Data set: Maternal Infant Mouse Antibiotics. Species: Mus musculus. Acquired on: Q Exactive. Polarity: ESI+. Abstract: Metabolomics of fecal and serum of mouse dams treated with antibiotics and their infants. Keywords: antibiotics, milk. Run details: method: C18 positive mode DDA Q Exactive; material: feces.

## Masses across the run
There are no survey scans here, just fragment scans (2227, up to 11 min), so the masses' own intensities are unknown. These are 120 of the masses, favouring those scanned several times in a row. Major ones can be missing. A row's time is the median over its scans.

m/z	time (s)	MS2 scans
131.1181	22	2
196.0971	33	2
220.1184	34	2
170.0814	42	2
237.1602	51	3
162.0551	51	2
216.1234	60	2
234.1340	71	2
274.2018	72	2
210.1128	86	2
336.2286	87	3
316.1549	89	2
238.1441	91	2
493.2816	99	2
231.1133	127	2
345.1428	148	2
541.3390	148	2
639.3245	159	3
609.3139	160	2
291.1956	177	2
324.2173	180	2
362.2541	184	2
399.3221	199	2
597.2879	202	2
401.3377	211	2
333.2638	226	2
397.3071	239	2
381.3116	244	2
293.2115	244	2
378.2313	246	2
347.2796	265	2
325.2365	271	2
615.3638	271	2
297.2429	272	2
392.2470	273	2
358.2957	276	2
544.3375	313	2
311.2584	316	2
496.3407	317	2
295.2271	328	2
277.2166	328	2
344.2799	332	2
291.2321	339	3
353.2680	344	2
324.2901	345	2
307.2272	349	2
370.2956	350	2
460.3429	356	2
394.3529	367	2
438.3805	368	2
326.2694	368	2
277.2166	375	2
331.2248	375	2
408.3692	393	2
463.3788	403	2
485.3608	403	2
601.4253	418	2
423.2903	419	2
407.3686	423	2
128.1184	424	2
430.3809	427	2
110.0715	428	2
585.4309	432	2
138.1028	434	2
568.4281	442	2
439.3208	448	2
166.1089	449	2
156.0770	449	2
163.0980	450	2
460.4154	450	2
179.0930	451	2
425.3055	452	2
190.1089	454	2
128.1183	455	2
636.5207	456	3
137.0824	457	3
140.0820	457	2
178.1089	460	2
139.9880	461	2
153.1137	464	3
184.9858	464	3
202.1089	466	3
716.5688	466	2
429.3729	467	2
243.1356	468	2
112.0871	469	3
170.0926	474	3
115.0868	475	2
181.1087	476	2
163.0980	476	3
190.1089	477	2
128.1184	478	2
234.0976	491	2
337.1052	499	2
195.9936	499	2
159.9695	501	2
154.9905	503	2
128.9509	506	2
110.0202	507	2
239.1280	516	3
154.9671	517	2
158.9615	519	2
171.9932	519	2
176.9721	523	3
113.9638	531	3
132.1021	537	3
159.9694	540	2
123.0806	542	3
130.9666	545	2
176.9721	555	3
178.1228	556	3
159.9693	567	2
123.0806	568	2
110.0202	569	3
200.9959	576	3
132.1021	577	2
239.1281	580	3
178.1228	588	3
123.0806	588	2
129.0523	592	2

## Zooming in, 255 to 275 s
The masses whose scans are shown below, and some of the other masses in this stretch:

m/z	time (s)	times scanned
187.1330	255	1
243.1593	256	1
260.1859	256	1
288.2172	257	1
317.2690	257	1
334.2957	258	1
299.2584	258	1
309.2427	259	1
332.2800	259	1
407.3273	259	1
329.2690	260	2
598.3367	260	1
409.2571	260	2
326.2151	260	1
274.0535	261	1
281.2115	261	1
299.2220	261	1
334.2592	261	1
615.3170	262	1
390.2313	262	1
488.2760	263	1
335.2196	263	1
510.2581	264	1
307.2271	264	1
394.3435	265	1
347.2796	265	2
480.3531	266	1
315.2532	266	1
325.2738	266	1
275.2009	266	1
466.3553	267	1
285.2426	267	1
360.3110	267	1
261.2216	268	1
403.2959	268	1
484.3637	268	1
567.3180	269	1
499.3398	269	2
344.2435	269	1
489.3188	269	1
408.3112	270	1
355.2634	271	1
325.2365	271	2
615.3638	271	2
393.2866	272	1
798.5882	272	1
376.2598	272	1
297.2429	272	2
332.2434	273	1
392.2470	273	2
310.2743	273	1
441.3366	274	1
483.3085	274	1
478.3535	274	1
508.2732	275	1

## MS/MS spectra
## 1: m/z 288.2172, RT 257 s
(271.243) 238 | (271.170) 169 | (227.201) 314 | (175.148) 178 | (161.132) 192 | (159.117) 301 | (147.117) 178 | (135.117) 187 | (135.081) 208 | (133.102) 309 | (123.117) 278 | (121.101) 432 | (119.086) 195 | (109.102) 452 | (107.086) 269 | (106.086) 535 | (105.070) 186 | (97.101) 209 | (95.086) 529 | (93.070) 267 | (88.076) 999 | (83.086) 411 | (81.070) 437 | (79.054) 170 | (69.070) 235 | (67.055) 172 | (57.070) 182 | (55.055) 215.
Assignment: The ion is C15H30NO4+.
Peak formulas, by exact mass: 55.055 = C4H7+; 57.070 = C4H9+; 67.055 = C5H7+; 69.070 = C5H9+; 79.054 = C6H7+; 81.070 = C6H9+; 83.086 = C6H11+; 93.070 = C7H9+; 95.086 = C7H11+; 97.101 = C7H13+; 105.070 = C8H9+; 107.086 = C8H11+; 109.102 = C8H13+; 119.086 = C9H11+; 123.117 = C9H15+; 135.081 = C9H11O+; 147.117 = C11H15+; 159.117 = C12H15+; 161.132 = C12H17+; 175.148 = C13H19+; 227.201 = C14H27O2+ (CH3NO2 lost)

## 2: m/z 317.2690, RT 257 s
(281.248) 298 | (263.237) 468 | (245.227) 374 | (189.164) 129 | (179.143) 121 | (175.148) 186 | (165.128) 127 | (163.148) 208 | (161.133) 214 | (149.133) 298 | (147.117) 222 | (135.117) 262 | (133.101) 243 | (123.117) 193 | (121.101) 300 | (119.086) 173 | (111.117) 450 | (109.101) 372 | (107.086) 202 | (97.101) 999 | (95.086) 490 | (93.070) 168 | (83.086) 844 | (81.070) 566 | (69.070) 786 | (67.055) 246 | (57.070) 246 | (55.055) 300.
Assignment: Likely 9,10-Dihydroxystearic acid, CCCCCCCCC(O)C(O)CCCCCCCC(=O)O or a close isomer (C18H36O4, [M+H]+). Class: Fatty Acyls.
Peak formulas, by exact mass: 55.055 = C4H7+; 57.070 = C4H9+; 67.055 = C5H7+; 69.070 = C5H9+; 81.070 = C6H9+; 83.086 = C6H11+; 93.070 = C7H9+; 95.086 = C7H11+; 97.101 = C7H13+; 107.086 = C8H11+; 109.101 = C8H13+; 111.117 = C8H15+; 119.086 = C9H11+; 123.117 = C9H15+; 147.117 = C11H15+; 149.133 = C11H17+; 161.133 = C12H17+; 163.148 = C12H19+; 165.128 = C11H17O+; 245.227 = C18H29+; 263.237 = C18H31O+ (3 H2O lost); 281.248 = C18H33O2+ (2 H2O lost)

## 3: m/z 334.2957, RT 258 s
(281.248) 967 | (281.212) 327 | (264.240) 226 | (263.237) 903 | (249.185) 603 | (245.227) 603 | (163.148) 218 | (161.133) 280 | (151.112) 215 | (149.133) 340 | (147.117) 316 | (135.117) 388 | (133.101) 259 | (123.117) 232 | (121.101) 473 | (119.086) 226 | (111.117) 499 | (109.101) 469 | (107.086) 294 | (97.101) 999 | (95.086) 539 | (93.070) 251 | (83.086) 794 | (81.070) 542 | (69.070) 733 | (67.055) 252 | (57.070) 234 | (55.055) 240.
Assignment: Appears at about the same time as scan 2, and together they fit one molecule, C18H36O4, as [M+H]+ there and [M+NH4]+ here. Likely 9,10-Dihydroxystearic acid, CCCCCCCCC(O)C(O)CCCCCCCC(=O)O or a close isomer (C18H36O4, [M+NH4]+). Class: Fatty Acyls.
Peak formulas, by exact mass: 55.055 = C4H7+; 57.070 = C4H9+; 67.055 = C5H7+; 69.070 = C5H9+; 81.070 = C6H9+; 83.086 = C6H11+; 93.070 = C7H9+; 95.086 = C7H11+; 97.101 = C7H13+; 107.086 = C8H11+; 109.101 = C8H13+; 111.117 = C8H15+; 119.086 = C9H11+; 123.117 = C9H15+; 147.117 = C11H15+; 149.133 = C11H17+; 151.112 = C10H15O+; 161.133 = C12H17+; 163.148 = C12H19+; 245.227 = C18H29+; 263.237 = C18H31O+; 281.248 = C18H33O2+ (2 H2O + NH3 lost)
Possible structures for C18H36O4 [M+NH4]+ (probability): 9,10-Dihydroxystearic acid, CCCCCCCCC(O)C(O)CCCCCCCC(=O)O (47%); 9,18-dihydroxyoctadecanoic acid, O=C(O)CCCCCCCC(O)CCCCCCCCCO (5%); 10,11-dihydroxy stearic acid, CCCCCCCC(O)C(O)CCCCCCCCC(=O)O (4%); 10,18-dihydroxyoctadecanoic acid, O=C(O)CCCCCCCCC(O)CCCCCCCCO (4%); 8,10-dihydroxyoctadecanoic acid, CCCCCCCCC(O)CC(O)CCCCCCC(=O)O (3%); other (37%)

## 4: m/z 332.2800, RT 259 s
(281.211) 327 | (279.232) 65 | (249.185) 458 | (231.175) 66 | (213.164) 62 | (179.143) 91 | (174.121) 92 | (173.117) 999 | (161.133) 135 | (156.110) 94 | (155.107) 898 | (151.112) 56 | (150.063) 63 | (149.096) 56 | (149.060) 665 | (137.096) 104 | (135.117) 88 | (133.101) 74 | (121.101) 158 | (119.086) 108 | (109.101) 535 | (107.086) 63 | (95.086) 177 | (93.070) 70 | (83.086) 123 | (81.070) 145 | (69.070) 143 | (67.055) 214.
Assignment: Likely the lipid FA 18:1;O2 (C18H34O4, [M+NH4]+).
Peak formulas, by exact mass: 67.055 = C5H7+; 69.070 = C5H9+; 81.070 = C6H9+; 83.086 = C6H11+; 93.070 = C7H9+; 95.086 = C7H11+; 107.086 = C8H11+; 109.101 = C8H13+; 119.086 = C9H11+; 137.096 = C9H13O+; 149.096 = C10H13O+; 151.112 = C10H15O+; 155.107 = C9H15O2+; 161.133 = C12H17+; 173.117 = C9H17O3+; 179.143 = C12H19O+; 279.232 = C18H31O2+ (2 H2O + NH3 lost)

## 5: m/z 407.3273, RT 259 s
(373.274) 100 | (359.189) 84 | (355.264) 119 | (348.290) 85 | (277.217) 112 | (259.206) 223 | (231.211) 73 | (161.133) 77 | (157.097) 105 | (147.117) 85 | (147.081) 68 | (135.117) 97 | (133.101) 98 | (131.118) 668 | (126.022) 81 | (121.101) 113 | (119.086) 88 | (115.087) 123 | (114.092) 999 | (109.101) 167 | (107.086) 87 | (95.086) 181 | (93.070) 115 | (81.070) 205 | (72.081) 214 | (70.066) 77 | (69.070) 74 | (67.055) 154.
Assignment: Ion C24H43N2O3+, likely [M+H]+ of C24H42N2O3; structure open.
Peak formulas, by exact mass: 67.055 = C5H7+; 69.070 = C5H9+; 70.066 = C4H8N+; 72.081 = C4H10N+; 81.070 = C6H9+; 93.070 = C7H9+; 95.086 = C7H11+; 107.086 = C8H11+; 109.101 = C8H13+; 114.092 = C6H12NO+; 115.087 = C5H11N2O+; 119.086 = C9H11+; 131.118 = C6H15N2O+; 147.081 = C10H11O+; 147.117 = C11H15+; 157.097 = C7H13N2O2+; 161.133 = C12H17+; 231.211 = C17H27+; 259.206 = C18H27O+; 277.217 = C18H29O2+; 348.290 = C22H38NO2+ (C2H5NO lost)

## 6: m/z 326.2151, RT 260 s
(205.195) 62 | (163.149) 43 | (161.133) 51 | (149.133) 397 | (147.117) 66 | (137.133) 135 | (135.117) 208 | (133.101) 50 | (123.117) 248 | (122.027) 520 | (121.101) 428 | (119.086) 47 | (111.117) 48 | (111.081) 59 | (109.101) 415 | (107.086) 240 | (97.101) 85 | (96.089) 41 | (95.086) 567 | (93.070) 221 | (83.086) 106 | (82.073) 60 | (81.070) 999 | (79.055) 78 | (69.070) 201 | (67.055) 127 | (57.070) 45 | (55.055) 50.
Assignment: Tentatively S-farnesylcysteine, CC(C)=CCCC(C)=CCCC(C)=CCSCC(N)C(=O)O (C18H31NO2S, [M+H]+). Class: Prenol lipids.
Peak formulas, by exact mass: 55.055 = C4H7+; 57.070 = C4H9+; 67.055 = C5H7+; 69.070 = C5H9+; 79.055 = C6H7+; 81.070 = C6H9+; 83.086 = C6H11+; 93.070 = C7H9+; 95.086 = C7H11+; 97.101 = C7H13+; 107.086 = C8H11+; 109.101 = C8H13+; 111.081 = C7H11O+; 111.117 = C8H15+; 119.086 = C9H11+; 122.027 = C3H8NO2S+; 123.117 = C9H15+; 137.133 = C10H17+; 147.117 = C11H15+; 149.133 = C11H17+; 161.133 = C12H17+; 163.149 = C12H19+; 205.195 = C15H25+
Possible structures for C18H31NO2S [M+H]+ (probability): S-farnesylcysteine, CC(C)=CCCC(C)=CCCC(C)=CCSCC(N)C(=O)O (70%); CC(C)=CCCC(C)=CCCC(C)=CCNC(CS)C(=O)O (8%); other (22%)

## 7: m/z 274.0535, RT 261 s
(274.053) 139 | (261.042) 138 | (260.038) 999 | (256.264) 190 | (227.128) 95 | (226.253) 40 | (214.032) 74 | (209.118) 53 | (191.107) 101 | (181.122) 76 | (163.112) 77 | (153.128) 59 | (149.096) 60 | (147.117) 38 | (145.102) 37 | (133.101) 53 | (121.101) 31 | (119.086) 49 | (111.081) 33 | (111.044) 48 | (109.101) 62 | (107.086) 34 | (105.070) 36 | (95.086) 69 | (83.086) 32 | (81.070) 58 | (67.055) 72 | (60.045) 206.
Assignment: Ion C14H12NO3S+, likely [M+H]+ of C14H11NO3S; structure open.
Peak formulas, by exact mass: 60.045 = C2H6NO+; 67.055 = C5H7+; 111.044 = C6H7O2+; 214.032 = C12H8NOS+ (C2H4O2 lost); 260.038 = C13H10NO3S+ (CH2 lost); 274.053 = C14H12NO3S+ precursor

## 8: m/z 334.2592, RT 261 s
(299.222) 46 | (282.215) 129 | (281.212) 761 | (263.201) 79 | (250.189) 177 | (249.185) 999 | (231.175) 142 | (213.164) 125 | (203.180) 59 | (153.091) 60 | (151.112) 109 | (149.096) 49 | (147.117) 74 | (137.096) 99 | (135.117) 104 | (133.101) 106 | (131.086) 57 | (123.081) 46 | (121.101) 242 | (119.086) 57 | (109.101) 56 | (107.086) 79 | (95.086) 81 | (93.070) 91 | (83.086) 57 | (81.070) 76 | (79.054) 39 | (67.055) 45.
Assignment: Ion C17H36NO5+, likely [M+NH4]+ of C17H32O5; structure open. Class: Fatty Acyls.
Peak formulas, by exact mass: 67.055 = C5H7+; 81.070 = C6H9+; 83.086 = C6H11+; 93.070 = C7H9+; 95.086 = C7H11+; 107.086 = C8H11+; 109.101 = C8H13+; 119.086 = C9H11+; 123.081 = C8H11O+; 131.086 = C10H11+; 137.096 = C9H13O+; 147.117 = C11H15+; 149.096 = C10H13O+; 151.112 = C10H15O+; 153.091 = C9H13O2+; 203.180 = C15H23+; 231.175 = C16H23O+; 249.185 = C16H25O2+; 263.201 = C17H27O2+; 281.212 = C17H29O3+ (2 H2O + NH3 lost); 299.222 = C17H31O4+ (H2O + NH3 lost)

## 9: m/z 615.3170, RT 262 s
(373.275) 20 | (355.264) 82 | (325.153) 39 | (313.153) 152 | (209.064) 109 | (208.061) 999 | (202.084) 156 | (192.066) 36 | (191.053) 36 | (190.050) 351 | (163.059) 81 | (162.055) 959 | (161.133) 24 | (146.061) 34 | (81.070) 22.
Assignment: Tentatively Urobilinogen, CCC1=C(C)C(Cc2[nH]c(Cc3[nH]c(CC4NC(=O)C(C)=C4CC)c(C)c3CCC(=O)O)c(CCC(=O)O)c2C)NC1=O (C33H44N4O6, [M+Na]+). Class: Tetrapyrroles and derivatives. A better scan would help confirm this.
Peak formulas, by exact mass: 162.055 = C9H8NO2+; 190.050 = C10H8NO3+; 202.084 = C10H13NNaO2+; 208.061 = C10H10NO4+; 313.153 = C16H22N2NaO3+; 355.264 = C24H35O2+
Possible structures for C33H44N4O6 [M+Na]+ (probability): Urobilinogen, CCC1=C(C)C(Cc2[nH]c(Cc3[nH]c(CC4NC(=O)C(C)=C4CC)c(C)c3CCC(=O)O)c(CCC(=O)O)c2C)NC1=O (60%); CCC1=C(C)C(Cc2[nH]c(Cc3[nH]c(CC4NC(=O)C(CC)=C4C)c(C)c3CCC(=O)O)c(CCC(=O)O)c2C)NC1=O (6%); other (34%)

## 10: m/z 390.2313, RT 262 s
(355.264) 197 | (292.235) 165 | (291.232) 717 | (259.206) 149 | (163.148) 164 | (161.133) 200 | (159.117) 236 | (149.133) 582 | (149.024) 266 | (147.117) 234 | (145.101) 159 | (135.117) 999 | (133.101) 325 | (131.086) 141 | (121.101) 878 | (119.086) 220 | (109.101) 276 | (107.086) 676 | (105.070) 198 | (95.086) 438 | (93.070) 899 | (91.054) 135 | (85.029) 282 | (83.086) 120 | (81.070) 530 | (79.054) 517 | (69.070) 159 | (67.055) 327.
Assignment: Best ion formula, uncertain: C19H36NO5S+. Another ion of the same compound would help confirm this.
Peak formulas, by exact mass: 67.055 = C5H7+; 69.070 = C5H9+; 79.054 = C6H7+; 81.070 = C6H9+; 83.086 = C6H11+; 85.029 = C4H5O2+; 91.054 = C7H7+; 93.070 = C7H9+; 95.086 = C7H11+; 105.070 = C8H9+; 107.086 = C8H11+; 109.101 = C8H13+; 119.086 = C9H11+; 131.086 = C10H11+; 145.101 = C11H13+; 147.117 = C11H15+; 149.024 = C8H5O3+; 149.133 = C11H17+; 159.117 = C12H15+; 161.133 = C12H17+; 163.148 = C12H19+; 259.206 = C18H27O+; 291.232 = C19H31O2+

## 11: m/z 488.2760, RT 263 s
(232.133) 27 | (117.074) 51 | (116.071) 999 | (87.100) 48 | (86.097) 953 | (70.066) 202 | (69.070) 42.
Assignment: Best ion formula, uncertain: C26H38N3O6+. Class: Carboxylic acids and derivatives.
Peak formulas, by exact mass: 69.070 = C5H9+; 70.066 = C4H8N+; 86.097 = C5H12N+; 116.071 = C5H10NO2+

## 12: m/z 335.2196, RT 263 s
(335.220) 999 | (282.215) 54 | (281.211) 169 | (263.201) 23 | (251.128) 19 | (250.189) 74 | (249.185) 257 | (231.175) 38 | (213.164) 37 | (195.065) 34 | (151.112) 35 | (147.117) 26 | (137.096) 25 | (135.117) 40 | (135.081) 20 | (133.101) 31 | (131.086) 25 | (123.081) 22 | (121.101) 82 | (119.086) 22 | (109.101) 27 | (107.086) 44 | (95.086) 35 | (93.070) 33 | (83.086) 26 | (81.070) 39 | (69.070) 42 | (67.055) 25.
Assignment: Ion C18H32NaO4+, likely [M+Na]+ of C18H32O4; structure open.
Peak formulas, by exact mass: 67.055 = C5H7+; 69.070 = C5H9+; 81.070 = C6H9+; 83.086 = C6H11+; 93.070 = C7H9+; 95.086 = C7H11+; 107.086 = C8H11+; 109.101 = C8H13+; 119.086 = C9H11+; 123.081 = C8H11O+; 131.086 = C10H11+; 135.081 = C9H11O+; 137.096 = C9H13O+; 147.117 = C11H15+; 151.112 = C10H15O+; 213.164 = C16H21+; 231.175 = C16H23O+; 249.185 = C16H25O2+; 263.201 = C17H27O2+; 281.211 = C17H29O3+ (CH3NaO lost); 335.220 = C18H32NaO4+ precursor

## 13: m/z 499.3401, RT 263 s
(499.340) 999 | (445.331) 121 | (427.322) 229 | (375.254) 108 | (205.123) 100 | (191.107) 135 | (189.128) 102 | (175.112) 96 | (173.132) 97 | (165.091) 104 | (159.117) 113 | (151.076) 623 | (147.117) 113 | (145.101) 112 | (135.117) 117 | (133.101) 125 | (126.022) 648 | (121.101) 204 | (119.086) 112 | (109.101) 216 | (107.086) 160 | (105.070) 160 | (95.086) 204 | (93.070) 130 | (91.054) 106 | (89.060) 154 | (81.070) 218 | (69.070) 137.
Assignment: Ion C29H48NaO5+, likely [M+Na]+ of C29H48O5; structure open. A better scan would help confirm this.
Peak formulas, by exact mass: 69.070 = C5H9+; 81.070 = C6H9+; 91.054 = C7H7+; 93.070 = C7H9+; 95.086 = C7H11+; 105.070 = C8H9+; 107.086 = C8H11+; 109.101 = C8H13+; 119.086 = C9H11+; 145.101 = C11H13+; 147.117 = C11H15+; 151.076 = C9H11O2+; 159.117 = C12H15+; 165.091 = C10H13O2+; 173.132 = C13H17+; 175.112 = C12H15O+; 189.128 = C13H17O+; 191.107 = C12H15O2+; 205.123 = C13H17O2+; 375.254 = C23H35O4+; 427.322 = C28H43O3+; 445.331 = C28H45O4+ (CH3NaO lost); 499.340 = C29H48NaO5+ precursor
Possible structures for C29H48O5 [M+Na]+ (probability): CC1=C(C)C(=O)C(CCC(C)(O)CCCC(C)CCCC(C)CCCC(C)C(=O)O)=C(C)C1=O (12%); Cc1c(C)c2c(c(C)c1O)CCC(C)(CCCC(C)CCCC(C)(O)CCCC(C)C(=O)O)O2 (in silico) (7%); other (81%)

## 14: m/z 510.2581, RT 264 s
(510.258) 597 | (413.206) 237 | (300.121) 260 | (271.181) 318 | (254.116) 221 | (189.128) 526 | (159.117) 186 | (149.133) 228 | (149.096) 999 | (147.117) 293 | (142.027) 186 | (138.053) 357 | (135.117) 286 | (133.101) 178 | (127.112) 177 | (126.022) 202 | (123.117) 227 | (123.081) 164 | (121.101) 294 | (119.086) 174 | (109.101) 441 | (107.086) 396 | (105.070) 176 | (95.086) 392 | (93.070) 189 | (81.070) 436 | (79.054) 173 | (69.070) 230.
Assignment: Ion C26H37N3NaO6+, likely [M+Na]+ of C26H37N3O6; structure open. A better scan would help confirm this.
Peak formulas, by exact mass: 69.070 = C5H9+; 79.054 = C6H7+; 81.070 = C6H9+; 93.070 = C7H9+; 95.086 = C7H11+; 105.070 = C8H9+; 107.086 = C8H11+; 109.101 = C8H13+; 119.086 = C9H11+; 123.081 = C8H11O+; 123.117 = C9H15+; 127.112 = C8H15O+; 138.053 = C5H9NNaO2+; 142.027 = C7H5NNaO+; 147.117 = C11H15+; 149.096 = C10H13O+; 149.133 = C11H17+; 159.117 = C12H15+; 189.128 = C13H17O+; 254.116 = C14H17NNaO2+; 271.181 = C17H23N2O+; 300.121 = C15H19NNaO4+; 413.206 = C21H30N2NaO5+ (C5H7NO lost); 510.258 = C26H37N3NaO6+ precursor

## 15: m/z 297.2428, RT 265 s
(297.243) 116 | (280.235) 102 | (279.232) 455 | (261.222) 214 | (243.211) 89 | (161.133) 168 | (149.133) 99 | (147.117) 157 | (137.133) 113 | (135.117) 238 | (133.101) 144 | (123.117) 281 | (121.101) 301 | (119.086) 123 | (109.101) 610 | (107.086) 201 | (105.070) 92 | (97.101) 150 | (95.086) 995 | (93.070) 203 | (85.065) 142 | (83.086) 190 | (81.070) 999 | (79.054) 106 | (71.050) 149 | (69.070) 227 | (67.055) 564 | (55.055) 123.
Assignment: A weak lead: FA 18:1;O2, C18H34O4, [M+H-H2O]+.
Peak formulas, by exact mass: 55.055 = C4H7+; 67.055 = C5H7+; 69.070 = C5H9+; 71.050 = C4H7O+; 79.054 = C6H7+; 81.070 = C6H9+; 83.086 = C6H11+; 85.065 = C5H9O+; 93.070 = C7H9+; 95.086 = C7H11+; 97.101 = C7H13+; 105.070 = C8H9+; 107.086 = C8H11+; 109.101 = C8H13+; 119.086 = C9H11+; 123.117 = C9H15+; 137.133 = C10H17+; 147.117 = C11H15+; 149.133 = C11H17+; 161.133 = C12H17+; 243.211 = C18H27+ (3 H2O lost); 261.222 = C18H29O+ (2 H2O lost); 279.232 = C18H31O2+ (H2O lost); 297.243 = C18H33O3+ precursor

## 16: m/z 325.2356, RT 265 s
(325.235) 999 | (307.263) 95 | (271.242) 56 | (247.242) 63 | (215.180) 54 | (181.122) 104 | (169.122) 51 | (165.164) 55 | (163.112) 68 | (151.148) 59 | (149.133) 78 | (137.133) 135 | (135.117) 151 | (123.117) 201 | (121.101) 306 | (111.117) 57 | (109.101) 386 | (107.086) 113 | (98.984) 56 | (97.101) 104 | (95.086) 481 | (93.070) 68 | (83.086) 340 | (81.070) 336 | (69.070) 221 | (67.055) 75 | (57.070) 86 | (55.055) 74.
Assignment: Best ion formula, uncertain: C17H34NaO4+.
Peak formulas, by exact mass: 55.055 = C4H7+; 57.070 = C4H9+; 67.055 = C5H7+; 69.070 = C5H9+; 81.070 = C6H9+; 83.086 = C6H11+; 93.070 = C7H9+; 95.086 = C7H11+; 97.101 = C7H13+; 107.086 = C8H11+; 109.101 = C8H13+; 111.117 = C8H15+; 123.117 = C9H15+; 137.133 = C10H17+; 149.133 = C11H17+; 151.148 = C11H19+; 163.112 = C11H15O+; 165.164 = C12H21+; 169.122 = C10H17O2+; 215.180 = C16H23+; 325.235 = C17H34NaO4+ precursor

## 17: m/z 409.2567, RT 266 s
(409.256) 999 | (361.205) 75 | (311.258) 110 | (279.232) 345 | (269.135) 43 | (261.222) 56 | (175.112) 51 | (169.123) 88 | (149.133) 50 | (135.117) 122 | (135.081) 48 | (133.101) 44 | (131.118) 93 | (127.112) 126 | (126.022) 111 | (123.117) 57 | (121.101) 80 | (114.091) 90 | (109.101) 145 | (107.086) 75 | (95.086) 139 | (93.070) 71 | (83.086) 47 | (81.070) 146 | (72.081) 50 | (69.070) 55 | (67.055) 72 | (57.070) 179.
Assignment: Ion C21H38NaO6+, likely [M+Na]+ of C21H38O6; structure open. Another ion of the same compound would help confirm this.
Peak formulas, by exact mass: 57.070 = C4H9+; 67.055 = C5H7+; 69.070 = C5H9+; 81.070 = C6H9+; 83.086 = C6H11+; 93.070 = C7H9+; 95.086 = C7H11+; 107.086 = C8H11+; 109.101 = C8H13+; 123.117 = C9H15+; 127.112 = C8H15O+; 135.081 = C9H11O+; 149.133 = C11H17+; 169.123 = C10H17O2+; 175.112 = C12H15O+; 261.222 = C18H29O+; 279.232 = C18H31O2+; 311.258 = C19H35O3+ (C2H3NaO3 lost); 409.256 = C21H38NaO6+ precursor

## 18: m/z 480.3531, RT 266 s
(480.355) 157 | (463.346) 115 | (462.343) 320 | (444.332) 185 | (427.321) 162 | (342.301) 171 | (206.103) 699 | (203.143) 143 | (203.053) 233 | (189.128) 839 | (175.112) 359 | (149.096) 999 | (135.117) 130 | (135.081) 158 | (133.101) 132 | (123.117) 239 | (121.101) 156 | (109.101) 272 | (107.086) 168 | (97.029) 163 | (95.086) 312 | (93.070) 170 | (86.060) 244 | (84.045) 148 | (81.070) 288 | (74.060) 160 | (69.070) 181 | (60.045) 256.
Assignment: The ion is C24H50NO8+. A better scan would help confirm this.
Peak formulas, by exact mass: 60.045 = C2H6NO+; 69.070 = C5H9+; 74.060 = C3H8NO+; 81.070 = C6H9+; 84.045 = C4H6NO+; 86.060 = C4H8NO+; 93.070 = C7H9+; 95.086 = C7H11+; 97.029 = C5H5O2+; 107.086 = C8H11+; 109.101 = C8H13+; 123.117 = C9H15+; 135.081 = C9H11O+; 149.096 = C10H13O+; 175.112 = C12H15O+; 189.128 = C13H17O+; 203.143 = C14H19O+; 206.103 = C8H16NO5+; 342.301 = C20H40NO3+; 444.332 = C24H46NO6+ (2 H2O lost); 462.343 = C24H48NO7+ (H2O lost); 480.355 = C24H50NO8+ precursor

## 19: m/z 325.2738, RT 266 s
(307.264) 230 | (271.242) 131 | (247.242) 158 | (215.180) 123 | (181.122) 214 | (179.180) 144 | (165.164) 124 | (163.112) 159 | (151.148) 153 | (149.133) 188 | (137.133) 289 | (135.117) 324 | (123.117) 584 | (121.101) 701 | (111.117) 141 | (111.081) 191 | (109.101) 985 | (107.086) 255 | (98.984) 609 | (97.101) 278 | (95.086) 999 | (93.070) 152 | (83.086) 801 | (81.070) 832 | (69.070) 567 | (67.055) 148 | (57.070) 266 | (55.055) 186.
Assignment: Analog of FA 20:3; mass difference +18.0106, +H2O. That gives C20H37O3+. The scaffold is a hypothesis.
Peak formulas, by exact mass: 55.055 = C4H7+; 57.070 = C4H9+; 67.055 = C5H7+; 69.070 = C5H9+; 81.070 = C6H9+; 83.086 = C6H11+; 93.070 = C7H9+; 95.086 = C7H11+; 97.101 = C7H13+; 107.086 = C8H11+; 109.101 = C8H13+; 111.081 = C7H11O+; 111.117 = C8H15+; 123.117 = C9H15+; 137.133 = C10H17+; 149.133 = C11H17+; 151.148 = C11H19+; 163.112 = C11H15O+; 165.164 = C12H21+; 307.264 = C20H35O2+ (H2O lost)

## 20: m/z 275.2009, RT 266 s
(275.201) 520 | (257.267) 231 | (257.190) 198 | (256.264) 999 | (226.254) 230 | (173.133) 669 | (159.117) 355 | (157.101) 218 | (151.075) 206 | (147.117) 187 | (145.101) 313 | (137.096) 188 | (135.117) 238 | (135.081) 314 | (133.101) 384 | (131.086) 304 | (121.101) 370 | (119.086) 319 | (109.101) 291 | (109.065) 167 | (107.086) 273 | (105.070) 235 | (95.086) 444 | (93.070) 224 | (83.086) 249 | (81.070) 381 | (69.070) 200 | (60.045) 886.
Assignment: The ion is C18H27O2+.
Peak formulas, by exact mass: 69.070 = C5H9+; 81.070 = C6H9+; 83.086 = C6H11+; 93.070 = C7H9+; 95.086 = C7H11+; 105.070 = C8H9+; 107.086 = C8H11+; 109.065 = C7H9O+; 109.101 = C8H13+; 119.086 = C9H11+; 131.086 = C10H11+; 135.081 = C9H11O+; 137.096 = C9H13O+; 145.101 = C11H13+; 147.117 = C11H15+; 151.075 = C9H11O2+; 157.101 = C12H13+; 159.117 = C12H15+; 173.133 = C13H17+; 257.190 = C18H25O+ (H2O lost); 275.201 = C18H27O2+ precursor

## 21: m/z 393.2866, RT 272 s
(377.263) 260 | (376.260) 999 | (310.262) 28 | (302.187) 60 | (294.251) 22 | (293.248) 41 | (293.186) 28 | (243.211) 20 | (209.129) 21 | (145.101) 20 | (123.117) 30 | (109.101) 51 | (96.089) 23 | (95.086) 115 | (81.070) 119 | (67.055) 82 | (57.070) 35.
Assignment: Best ion formula, uncertain: C21H37N4O3+.
Peak formulas, by exact mass: 67.055 = C5H7+; 81.070 = C6H9+; 95.086 = C7H11+; 109.101 = C8H13+; 293.248 = C19H33O2+; 376.260 = C21H34N3O3+ (NH3 lost)
Possible structures for C21H33N3O3 [M+NH4]+ (probability): CC(C)(C)C(=O)Nc1cc(NC(=O)C(C)(C)C)cc(NC(=O)C(C)(C)C)c1 (16%); other (84%)

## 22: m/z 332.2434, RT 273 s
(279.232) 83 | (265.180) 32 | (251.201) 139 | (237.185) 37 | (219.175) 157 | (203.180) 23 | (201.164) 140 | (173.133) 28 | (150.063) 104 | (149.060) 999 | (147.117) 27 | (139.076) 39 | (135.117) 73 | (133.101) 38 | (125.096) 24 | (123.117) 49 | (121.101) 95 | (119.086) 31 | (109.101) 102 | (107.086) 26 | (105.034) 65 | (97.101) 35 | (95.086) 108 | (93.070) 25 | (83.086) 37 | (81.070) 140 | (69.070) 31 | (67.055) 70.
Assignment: Ion C17H34NO5+, likely [M+NH4]+ of C17H30O5; structure open.
Peak formulas, by exact mass: 67.055 = C5H7+; 81.070 = C6H9+; 95.086 = C7H11+; 105.034 = C7H5O+; 109.101 = C8H13+; 123.117 = C9H15+; 149.060 = C9H9O2+; 201.164 = C15H21+; 219.175 = C15H23O+; 251.201 = C16H27O2+

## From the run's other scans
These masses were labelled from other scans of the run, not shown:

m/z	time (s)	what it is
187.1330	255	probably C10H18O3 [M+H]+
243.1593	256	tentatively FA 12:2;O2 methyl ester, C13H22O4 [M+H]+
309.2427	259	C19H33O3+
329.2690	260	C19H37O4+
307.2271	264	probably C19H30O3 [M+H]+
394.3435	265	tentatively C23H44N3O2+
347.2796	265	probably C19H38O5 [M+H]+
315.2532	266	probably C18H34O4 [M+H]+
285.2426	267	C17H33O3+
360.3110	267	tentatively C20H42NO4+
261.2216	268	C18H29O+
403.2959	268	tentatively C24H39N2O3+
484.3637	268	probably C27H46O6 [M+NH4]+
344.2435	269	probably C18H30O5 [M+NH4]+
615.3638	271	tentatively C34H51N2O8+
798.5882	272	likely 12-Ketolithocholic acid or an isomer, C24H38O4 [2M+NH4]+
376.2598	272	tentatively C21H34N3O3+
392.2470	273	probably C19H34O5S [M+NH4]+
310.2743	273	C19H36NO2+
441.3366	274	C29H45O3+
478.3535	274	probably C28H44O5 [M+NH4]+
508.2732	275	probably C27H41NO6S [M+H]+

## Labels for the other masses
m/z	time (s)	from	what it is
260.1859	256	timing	probably [M+NH4]+ of the molecule that gives 243.1593 (tentatively FA 12:2;O2 methyl ester)
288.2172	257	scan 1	C15H30NO4+
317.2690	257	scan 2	likely 9,10-Dihydroxystearic acid or an isomer, C18H36O4 [M+H]+
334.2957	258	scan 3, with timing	probably [M+NH4]+ of the molecule that gives 317.2690 (likely 9,10-Dihydroxystearic acid or an isomer)
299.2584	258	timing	probably [M+H-H2O]+ of the molecule that gives 317.2690 (likely 9,10-Dihydroxystearic acid or an isomer)
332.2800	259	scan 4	likely FA 18:1;O2, C18H34O4 [M+NH4]+
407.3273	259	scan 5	probably C24H42N2O3 [M+H]+
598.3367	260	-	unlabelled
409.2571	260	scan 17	probably C21H38O6 [M+Na]+
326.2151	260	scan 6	tentatively S-farnesylcysteine, C18H31NO2S [M+H]+
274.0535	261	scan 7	probably C14H11NO3S [M+H]+
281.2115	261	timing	probably [M+H-2H2O]+ of the molecule that gives 334.2592 (C17H32O5)
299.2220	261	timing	probably [M+H-H2O]+ of the molecule that gives 334.2592 (C17H32O5)
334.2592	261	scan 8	probably C17H32O5 [M+NH4]+
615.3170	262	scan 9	tentatively Urobilinogen, C33H44N4O6 [M+Na]+
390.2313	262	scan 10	tentatively C19H36NO5S+
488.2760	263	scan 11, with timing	probably [M+H]+ of the molecule that gives 510.2581 (C26H37N3O6)
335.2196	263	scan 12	probably C18H32O4 [M+Na]+
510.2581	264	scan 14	probably C26H37N3O6 [M+Na]+
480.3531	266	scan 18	probably C24H50NO8+
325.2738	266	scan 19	C20H37O3+
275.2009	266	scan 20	C18H27O2+
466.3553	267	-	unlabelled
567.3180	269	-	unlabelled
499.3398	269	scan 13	probably C29H48O5 [M+Na]+
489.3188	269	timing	probably [M+Na]+ of the molecule that gives 484.3637 (C27H46O6)
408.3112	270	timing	probably [M+NH4]+ of the molecule that gives 798.5882 (likely 12-Ketolithocholic acid or an isomer)
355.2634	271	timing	probably [M+H-2H2O]+ of the molecule that gives 798.5882 (likely 12-Ketolithocholic acid or an isomer)
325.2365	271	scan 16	tentatively C17H34NaO4+
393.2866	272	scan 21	tentatively C21H37N4O3+
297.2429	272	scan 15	tentatively FA 18:1;O2, C18H34O4 [M+H-H2O]+
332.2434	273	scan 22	probably C17H30O5 [M+NH4]+
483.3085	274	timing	probably [M+Na]+ of the molecule that gives 478.3535 (C28H44O5)

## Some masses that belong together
- At 256 s, 2 masses probably come from one molecule, tentatively FA 12:2;O2 methyl ester (C13H22O4): 243.1593 [M+H]+ and 260.1859 [M+NH4]+.
- At 257 s, 3 masses probably come from one molecule, likely 9,10-Dihydroxystearic acid or an isomer (C18H36O4): 317.2690 [M+H]+, 334.2957 [M+NH4]+ and 299.2584 [M+H-H2O]+.
- At 261 s, 3 masses probably come from one molecule, C17H32O5: 334.2592 [M+NH4]+, 299.2220 [M+H-H2O]+ and 281.2115 [M+H-2H2O]+.
- At 264 s, 2 masses probably come from one molecule, C26H37N3O6: 510.2581 [M+Na]+ and 488.2760 [M+H]+.
- At 268 s, 2 masses probably come from one molecule, C27H46O6: 484.3637 [M+NH4]+ and 489.3188 [M+Na]+.
- At 272 s, 3 masses probably come from one molecule, likely 12-Ketolithocholic acid or an isomer (C24H38O4): 798.5882 [2M+NH4]+, 408.3112 [M+NH4]+ and 355.2634 [M+H-2H2O]+.
- At 274 s, 2 masses probably come from one molecule, C28H44O5: 478.3535 [M+NH4]+ and 483.3085 [M+Na]+.